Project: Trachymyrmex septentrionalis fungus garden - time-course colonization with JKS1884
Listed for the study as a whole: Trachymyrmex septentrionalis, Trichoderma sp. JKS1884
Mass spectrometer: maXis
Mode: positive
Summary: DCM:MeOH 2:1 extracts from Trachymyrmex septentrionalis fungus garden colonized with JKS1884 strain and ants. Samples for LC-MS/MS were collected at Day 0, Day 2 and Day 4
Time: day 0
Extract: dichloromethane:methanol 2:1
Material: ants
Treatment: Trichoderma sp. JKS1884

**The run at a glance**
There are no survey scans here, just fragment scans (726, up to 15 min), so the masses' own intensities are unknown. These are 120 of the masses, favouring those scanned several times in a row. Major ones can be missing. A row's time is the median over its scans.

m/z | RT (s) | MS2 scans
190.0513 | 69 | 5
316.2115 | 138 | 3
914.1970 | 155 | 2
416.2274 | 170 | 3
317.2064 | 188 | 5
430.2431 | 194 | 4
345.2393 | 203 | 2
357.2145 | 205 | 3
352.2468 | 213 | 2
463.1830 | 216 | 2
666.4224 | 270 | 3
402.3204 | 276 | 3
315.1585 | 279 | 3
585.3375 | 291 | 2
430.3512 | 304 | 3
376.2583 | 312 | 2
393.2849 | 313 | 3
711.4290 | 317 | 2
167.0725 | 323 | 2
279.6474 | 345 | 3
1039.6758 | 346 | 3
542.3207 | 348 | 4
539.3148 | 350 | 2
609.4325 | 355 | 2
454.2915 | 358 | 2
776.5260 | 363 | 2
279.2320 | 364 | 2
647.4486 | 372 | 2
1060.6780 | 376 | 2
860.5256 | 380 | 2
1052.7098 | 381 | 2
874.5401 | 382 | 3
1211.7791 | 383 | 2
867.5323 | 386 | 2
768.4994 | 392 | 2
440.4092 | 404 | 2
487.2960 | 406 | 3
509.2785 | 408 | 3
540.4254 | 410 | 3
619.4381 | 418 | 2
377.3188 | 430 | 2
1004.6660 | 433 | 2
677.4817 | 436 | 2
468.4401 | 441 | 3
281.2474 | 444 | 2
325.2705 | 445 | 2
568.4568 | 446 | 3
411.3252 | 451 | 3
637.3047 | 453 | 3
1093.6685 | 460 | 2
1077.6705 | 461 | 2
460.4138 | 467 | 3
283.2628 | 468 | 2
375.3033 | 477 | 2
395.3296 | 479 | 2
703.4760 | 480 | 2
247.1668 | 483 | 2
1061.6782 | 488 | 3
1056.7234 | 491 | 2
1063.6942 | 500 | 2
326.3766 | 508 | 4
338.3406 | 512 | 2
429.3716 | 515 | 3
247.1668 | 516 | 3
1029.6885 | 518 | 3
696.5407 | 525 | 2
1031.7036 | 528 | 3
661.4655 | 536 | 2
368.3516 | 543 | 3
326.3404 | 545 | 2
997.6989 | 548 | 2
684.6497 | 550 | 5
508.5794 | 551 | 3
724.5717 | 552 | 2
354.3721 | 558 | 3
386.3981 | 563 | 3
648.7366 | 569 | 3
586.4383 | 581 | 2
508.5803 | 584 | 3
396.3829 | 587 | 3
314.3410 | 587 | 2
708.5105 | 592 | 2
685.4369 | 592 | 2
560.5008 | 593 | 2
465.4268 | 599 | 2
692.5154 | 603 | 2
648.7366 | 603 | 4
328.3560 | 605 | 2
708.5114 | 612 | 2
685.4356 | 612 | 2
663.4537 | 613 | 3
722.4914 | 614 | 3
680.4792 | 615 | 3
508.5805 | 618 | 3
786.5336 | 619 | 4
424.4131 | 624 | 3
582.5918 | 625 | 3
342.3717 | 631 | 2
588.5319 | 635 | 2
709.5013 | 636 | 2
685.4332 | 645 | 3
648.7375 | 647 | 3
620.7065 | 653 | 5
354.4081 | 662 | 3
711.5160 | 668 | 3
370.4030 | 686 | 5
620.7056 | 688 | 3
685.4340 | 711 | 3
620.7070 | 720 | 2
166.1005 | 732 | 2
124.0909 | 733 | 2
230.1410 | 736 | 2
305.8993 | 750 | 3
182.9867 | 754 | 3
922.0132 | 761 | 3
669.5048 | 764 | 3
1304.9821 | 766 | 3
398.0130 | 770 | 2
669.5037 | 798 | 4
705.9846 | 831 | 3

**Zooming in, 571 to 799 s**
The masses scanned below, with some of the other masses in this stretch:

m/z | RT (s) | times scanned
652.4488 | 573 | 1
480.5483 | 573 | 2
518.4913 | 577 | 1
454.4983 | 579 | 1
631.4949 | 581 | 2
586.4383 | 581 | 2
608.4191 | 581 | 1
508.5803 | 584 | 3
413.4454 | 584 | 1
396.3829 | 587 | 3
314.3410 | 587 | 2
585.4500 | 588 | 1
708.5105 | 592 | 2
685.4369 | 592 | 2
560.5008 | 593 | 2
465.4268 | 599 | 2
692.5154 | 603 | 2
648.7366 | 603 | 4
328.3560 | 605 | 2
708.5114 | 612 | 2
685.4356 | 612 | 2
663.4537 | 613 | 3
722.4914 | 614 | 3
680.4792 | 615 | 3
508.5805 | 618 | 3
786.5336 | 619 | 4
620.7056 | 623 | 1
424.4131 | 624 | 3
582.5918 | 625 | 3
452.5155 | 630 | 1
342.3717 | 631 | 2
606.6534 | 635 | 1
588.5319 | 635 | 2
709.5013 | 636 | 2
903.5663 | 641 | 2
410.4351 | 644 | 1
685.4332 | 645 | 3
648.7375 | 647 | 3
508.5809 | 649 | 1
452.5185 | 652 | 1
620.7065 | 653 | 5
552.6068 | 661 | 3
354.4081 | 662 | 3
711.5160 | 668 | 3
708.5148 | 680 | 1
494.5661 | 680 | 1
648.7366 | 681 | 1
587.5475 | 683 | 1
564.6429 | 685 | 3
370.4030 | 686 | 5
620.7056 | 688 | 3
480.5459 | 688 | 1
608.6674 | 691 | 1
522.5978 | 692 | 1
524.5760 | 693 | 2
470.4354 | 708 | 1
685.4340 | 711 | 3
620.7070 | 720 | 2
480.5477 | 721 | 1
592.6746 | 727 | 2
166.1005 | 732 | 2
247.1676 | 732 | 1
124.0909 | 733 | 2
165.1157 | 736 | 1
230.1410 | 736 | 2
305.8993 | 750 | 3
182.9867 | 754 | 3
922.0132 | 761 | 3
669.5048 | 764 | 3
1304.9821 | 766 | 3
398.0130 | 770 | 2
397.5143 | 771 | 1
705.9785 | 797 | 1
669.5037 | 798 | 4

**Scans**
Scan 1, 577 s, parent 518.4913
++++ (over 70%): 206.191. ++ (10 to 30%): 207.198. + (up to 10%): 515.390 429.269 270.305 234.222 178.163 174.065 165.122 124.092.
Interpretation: C34H64NO2+; most likely C34H65NO3 as [M+H-H2O]+. No structure assigned. A better scan would help confirm this. Confidence 0.77.
Assigned peaks: 206.191 C14H24N+; 234.222 C16H28N+

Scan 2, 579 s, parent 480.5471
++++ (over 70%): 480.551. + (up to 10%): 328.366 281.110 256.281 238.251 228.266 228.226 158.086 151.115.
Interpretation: Tentative composition C33H70N+. A better scan would help confirm this.

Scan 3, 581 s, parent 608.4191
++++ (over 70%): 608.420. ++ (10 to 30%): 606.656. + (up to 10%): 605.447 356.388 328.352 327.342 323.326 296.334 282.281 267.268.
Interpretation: Tentative composition C36H60NNaO3P+. This ion alone may not settle the call.

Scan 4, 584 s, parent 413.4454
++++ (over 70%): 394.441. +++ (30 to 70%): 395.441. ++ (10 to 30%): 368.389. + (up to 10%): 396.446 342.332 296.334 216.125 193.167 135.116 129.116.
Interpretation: Tentative composition C26H57N2O+. This ion alone may not settle the call. Much of the strong signal is not assigned to this ion.

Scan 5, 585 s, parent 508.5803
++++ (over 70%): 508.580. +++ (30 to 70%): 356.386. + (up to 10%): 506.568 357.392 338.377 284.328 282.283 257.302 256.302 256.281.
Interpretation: Tentative composition C35H74N+. A better scan would help confirm this.

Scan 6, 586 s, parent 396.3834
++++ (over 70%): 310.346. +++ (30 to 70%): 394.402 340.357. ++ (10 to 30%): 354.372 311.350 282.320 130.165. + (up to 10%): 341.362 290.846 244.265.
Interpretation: Tentative composition C25H50NO2+. A better scan would help confirm this.

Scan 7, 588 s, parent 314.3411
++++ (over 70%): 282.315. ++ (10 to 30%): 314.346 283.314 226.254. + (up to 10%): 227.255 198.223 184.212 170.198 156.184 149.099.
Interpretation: Tentative composition C20H44NO+. A better scan would help confirm this. Confidence 0.79.
Assigned peaks: 198.223 C13H28N+; 226.254 C15H32N+ (C5H12O lost); 282.315 C19H40N+ (CH4O lost); 314.346 precursor

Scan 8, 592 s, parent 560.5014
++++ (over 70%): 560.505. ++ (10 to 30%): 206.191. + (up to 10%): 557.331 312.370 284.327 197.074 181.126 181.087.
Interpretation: A weak lead: Cer 36:4;O2, C36H65NO3, [M+H]+.

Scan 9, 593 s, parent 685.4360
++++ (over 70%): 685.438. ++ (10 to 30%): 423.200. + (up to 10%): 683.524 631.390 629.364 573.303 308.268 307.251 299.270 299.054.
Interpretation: Ion formula C42H63NaO4P+; adduct and structure open. This ion alone may not settle the call.

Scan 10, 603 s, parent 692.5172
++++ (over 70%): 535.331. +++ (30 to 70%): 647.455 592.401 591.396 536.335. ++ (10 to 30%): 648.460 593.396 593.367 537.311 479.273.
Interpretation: Candidate ion formulas, none certain: C37H75NO8P+, score 0.11. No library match.

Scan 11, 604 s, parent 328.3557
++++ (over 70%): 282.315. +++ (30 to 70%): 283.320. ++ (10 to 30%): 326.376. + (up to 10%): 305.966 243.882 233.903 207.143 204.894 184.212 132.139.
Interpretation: C21H46NO+; most likely C21H45NO as [M+H]+. No structure assigned. A better scan would help confirm this. Confidence 0.84.
Assigned peaks: 132.139 C7H18NO+; 282.315 C19H40N+ (C2H6O lost)

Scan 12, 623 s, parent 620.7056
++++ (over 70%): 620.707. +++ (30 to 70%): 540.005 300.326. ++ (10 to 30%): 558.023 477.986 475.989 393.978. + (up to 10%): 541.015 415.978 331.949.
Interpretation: Likely inorganic or metal-containing ion. Confidence 0.80.

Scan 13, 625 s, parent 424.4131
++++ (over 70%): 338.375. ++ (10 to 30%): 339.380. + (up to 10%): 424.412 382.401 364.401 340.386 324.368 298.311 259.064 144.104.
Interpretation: Ion formula C27H54NO2+; adduct and structure open. A better scan would help confirm this.

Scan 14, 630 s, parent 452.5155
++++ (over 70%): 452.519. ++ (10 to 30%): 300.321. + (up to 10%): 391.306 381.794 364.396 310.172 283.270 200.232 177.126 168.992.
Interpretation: Tentative composition C31H66N+. A better scan would help confirm this.

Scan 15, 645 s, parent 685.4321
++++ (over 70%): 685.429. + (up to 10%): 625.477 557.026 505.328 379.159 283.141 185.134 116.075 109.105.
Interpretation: Likely siloxane background ion. A better scan would help confirm this. Confidence 0.92.

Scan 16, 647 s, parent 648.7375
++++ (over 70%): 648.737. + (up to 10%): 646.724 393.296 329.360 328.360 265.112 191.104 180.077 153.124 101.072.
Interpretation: Tentative composition C45H94N+.

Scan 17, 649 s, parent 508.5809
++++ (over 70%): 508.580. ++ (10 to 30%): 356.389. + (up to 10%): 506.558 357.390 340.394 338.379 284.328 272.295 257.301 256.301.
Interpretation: Tentative composition C35H74N+. A better scan would help confirm this.

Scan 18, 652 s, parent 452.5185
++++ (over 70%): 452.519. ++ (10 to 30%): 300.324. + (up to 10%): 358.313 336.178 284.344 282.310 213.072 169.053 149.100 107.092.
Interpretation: Tentative composition C31H66N+. A better scan would help confirm this.

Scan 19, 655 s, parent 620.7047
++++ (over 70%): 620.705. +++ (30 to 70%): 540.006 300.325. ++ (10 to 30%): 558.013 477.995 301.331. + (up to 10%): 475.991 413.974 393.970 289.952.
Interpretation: Likely inorganic or metal-containing ion. A better scan would help confirm this. Confidence 0.78.

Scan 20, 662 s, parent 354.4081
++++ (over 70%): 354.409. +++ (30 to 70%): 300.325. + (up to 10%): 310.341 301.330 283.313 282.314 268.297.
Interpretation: Tentative composition C24H52N+. A better scan would help confirm this.

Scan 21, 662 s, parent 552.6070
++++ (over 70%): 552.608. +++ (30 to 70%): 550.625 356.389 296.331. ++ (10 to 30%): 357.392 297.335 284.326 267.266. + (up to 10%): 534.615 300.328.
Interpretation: Tentative composition C37H78NO+.

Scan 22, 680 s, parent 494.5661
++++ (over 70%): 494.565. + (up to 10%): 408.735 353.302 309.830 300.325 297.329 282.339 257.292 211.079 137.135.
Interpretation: Tentative composition C34H72N+. A better scan would help confirm this.

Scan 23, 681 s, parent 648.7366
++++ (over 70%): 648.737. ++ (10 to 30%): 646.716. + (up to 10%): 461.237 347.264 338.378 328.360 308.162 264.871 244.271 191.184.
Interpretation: Tentative composition C45H94N+.

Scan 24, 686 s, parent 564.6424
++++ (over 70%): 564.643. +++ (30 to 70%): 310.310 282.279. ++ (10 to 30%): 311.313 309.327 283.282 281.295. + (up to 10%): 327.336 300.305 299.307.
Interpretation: Tentative composition C39H82N+. A better scan would help confirm this. Much of the strong signal is not assigned to this ion.

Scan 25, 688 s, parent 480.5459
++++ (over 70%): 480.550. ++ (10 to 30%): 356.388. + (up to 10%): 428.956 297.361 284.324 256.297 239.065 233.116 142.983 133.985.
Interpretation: Tentative composition C33H70N+. A better scan would help confirm this.

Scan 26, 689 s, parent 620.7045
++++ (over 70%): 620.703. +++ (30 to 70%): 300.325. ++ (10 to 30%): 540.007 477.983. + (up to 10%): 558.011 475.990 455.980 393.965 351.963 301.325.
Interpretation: Likely inorganic or metal-containing ion. A better scan would help confirm this. Confidence 0.78.

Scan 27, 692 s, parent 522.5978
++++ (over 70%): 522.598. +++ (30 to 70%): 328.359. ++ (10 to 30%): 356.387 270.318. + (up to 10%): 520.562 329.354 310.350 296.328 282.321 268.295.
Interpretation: Tentative composition C36H76N+. A better scan would help confirm this.

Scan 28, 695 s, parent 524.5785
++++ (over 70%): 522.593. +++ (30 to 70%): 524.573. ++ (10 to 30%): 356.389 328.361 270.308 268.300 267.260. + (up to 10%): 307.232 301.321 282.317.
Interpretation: Tentative composition C35H74NO+. A better scan would help confirm this.

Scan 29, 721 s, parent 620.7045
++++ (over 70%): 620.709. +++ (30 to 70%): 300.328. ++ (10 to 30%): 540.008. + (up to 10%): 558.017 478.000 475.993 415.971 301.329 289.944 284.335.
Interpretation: Likely inorganic or metal-containing ion. A better scan would help confirm this. Confidence 0.78.

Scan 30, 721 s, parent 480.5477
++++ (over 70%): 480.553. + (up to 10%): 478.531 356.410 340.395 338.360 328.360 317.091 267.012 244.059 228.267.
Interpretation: Tentative composition C33H70N+. A better scan would help confirm this.

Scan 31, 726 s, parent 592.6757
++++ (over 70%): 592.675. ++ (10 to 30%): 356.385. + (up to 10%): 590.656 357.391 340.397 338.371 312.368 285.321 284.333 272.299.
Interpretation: Ion formula C41H86N+; adduct and structure open. A better scan would help confirm this.

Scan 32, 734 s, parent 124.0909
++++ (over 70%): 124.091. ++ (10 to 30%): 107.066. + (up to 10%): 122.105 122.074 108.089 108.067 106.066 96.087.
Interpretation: Losses from the precursor: NH3 to 107.066. Formula: undetermined. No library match.

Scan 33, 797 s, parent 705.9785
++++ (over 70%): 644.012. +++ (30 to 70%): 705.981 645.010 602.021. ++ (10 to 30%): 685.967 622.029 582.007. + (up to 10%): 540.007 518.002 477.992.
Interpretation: Formula only (level 4): C19H22FNO20S2, [M+K]+.
Assigned peaks: 622.029 C19H21KNO20+ (HFS2 lost); 644.012 C19H22FKO19S+•; 645.010 C18H21FKNO19S+•; 705.981 precursor

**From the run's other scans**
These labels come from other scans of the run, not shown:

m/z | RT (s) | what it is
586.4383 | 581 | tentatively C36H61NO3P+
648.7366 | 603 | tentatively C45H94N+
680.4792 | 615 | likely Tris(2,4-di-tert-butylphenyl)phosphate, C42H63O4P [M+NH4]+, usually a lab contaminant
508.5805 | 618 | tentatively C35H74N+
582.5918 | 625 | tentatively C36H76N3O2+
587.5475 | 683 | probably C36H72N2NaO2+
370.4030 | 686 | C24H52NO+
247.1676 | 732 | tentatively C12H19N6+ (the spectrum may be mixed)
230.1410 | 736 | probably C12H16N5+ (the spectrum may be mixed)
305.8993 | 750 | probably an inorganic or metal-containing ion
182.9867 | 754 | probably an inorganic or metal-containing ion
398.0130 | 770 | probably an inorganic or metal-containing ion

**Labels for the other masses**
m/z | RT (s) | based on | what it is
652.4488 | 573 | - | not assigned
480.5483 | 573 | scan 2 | tentatively C33H70N+
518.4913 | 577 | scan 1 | probably C34H65NO3 [M+H-H2O]+
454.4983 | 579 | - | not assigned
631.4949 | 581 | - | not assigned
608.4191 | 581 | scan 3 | tentatively C36H60NNaO3P+
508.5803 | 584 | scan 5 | tentatively C35H74N+
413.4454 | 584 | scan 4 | tentatively C26H57N2O+ (the spectrum may be mixed)
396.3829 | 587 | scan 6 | tentatively C25H50NO2+
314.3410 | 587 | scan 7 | tentatively C20H44NO+
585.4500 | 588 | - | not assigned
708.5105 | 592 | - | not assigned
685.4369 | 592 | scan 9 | probably C42H63NaO4P+
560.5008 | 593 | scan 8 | tentatively Cer 36:4;O2, C36H65NO3 [M+H]+
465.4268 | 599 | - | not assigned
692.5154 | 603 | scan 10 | not assigned
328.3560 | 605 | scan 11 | probably C21H45NO [M+H]+
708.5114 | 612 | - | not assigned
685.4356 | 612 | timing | probably [M+Na]+ of the molecule that gives 680.4792 (likely Tris(2,4-di-tert-butylphenyl)phosphate), usually a lab contaminant
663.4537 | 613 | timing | probably [M+H]+ of the molecule that gives 680.4792 (likely Tris(2,4-di-tert-butylphenyl)phosphate), usually a lab contaminant
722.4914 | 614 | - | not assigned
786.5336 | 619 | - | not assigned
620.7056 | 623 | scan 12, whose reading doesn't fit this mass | not assigned
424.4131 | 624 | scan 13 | probably C27H54NO2+
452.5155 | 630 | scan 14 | tentatively C31H66N+
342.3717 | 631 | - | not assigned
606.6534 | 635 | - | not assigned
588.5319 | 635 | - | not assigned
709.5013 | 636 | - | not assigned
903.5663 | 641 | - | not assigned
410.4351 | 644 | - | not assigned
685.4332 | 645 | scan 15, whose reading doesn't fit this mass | not assigned
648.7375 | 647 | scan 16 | tentatively C45H94N+
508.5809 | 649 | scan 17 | tentatively C35H74N+
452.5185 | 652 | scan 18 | tentatively C31H66N+
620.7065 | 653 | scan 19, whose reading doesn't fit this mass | not assigned
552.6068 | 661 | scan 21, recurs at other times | tentatively C37H78NO+ (perhaps background, or a peak's tail)
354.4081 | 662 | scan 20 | tentatively C24H52N+
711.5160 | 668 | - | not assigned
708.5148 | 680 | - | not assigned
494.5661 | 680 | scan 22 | tentatively C34H72N+
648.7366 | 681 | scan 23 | tentatively C45H94N+
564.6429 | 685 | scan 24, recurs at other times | tentatively C39H82N+ (the spectrum may be mixed) (perhaps background, or a peak's tail)
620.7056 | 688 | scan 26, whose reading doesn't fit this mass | not assigned
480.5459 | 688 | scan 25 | tentatively C33H70N+
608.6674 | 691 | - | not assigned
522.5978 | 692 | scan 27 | tentatively C36H76N+
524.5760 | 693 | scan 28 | tentatively C35H74NO+
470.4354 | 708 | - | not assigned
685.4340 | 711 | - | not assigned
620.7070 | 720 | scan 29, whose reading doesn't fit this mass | not assigned
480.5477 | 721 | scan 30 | tentatively C33H70N+
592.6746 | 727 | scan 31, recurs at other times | probably C41H86N+ (perhaps background, or a peak's tail)
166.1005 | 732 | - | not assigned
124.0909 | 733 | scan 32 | not assigned
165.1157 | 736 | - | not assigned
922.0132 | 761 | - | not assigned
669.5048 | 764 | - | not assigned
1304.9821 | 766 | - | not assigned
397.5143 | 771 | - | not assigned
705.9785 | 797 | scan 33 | probably C19H22FNO20S2 [M+K]+
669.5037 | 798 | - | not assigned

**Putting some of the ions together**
- At 615 s, 3 masses probably come from one molecule, likely Tris(2,4-di-tert-butylphenyl)phosphate (C42H63O4P), usually a lab contaminant: 680.4792 [M+NH4]+, 663.4537 [M+H]+ and 685.4356 [M+Na]+.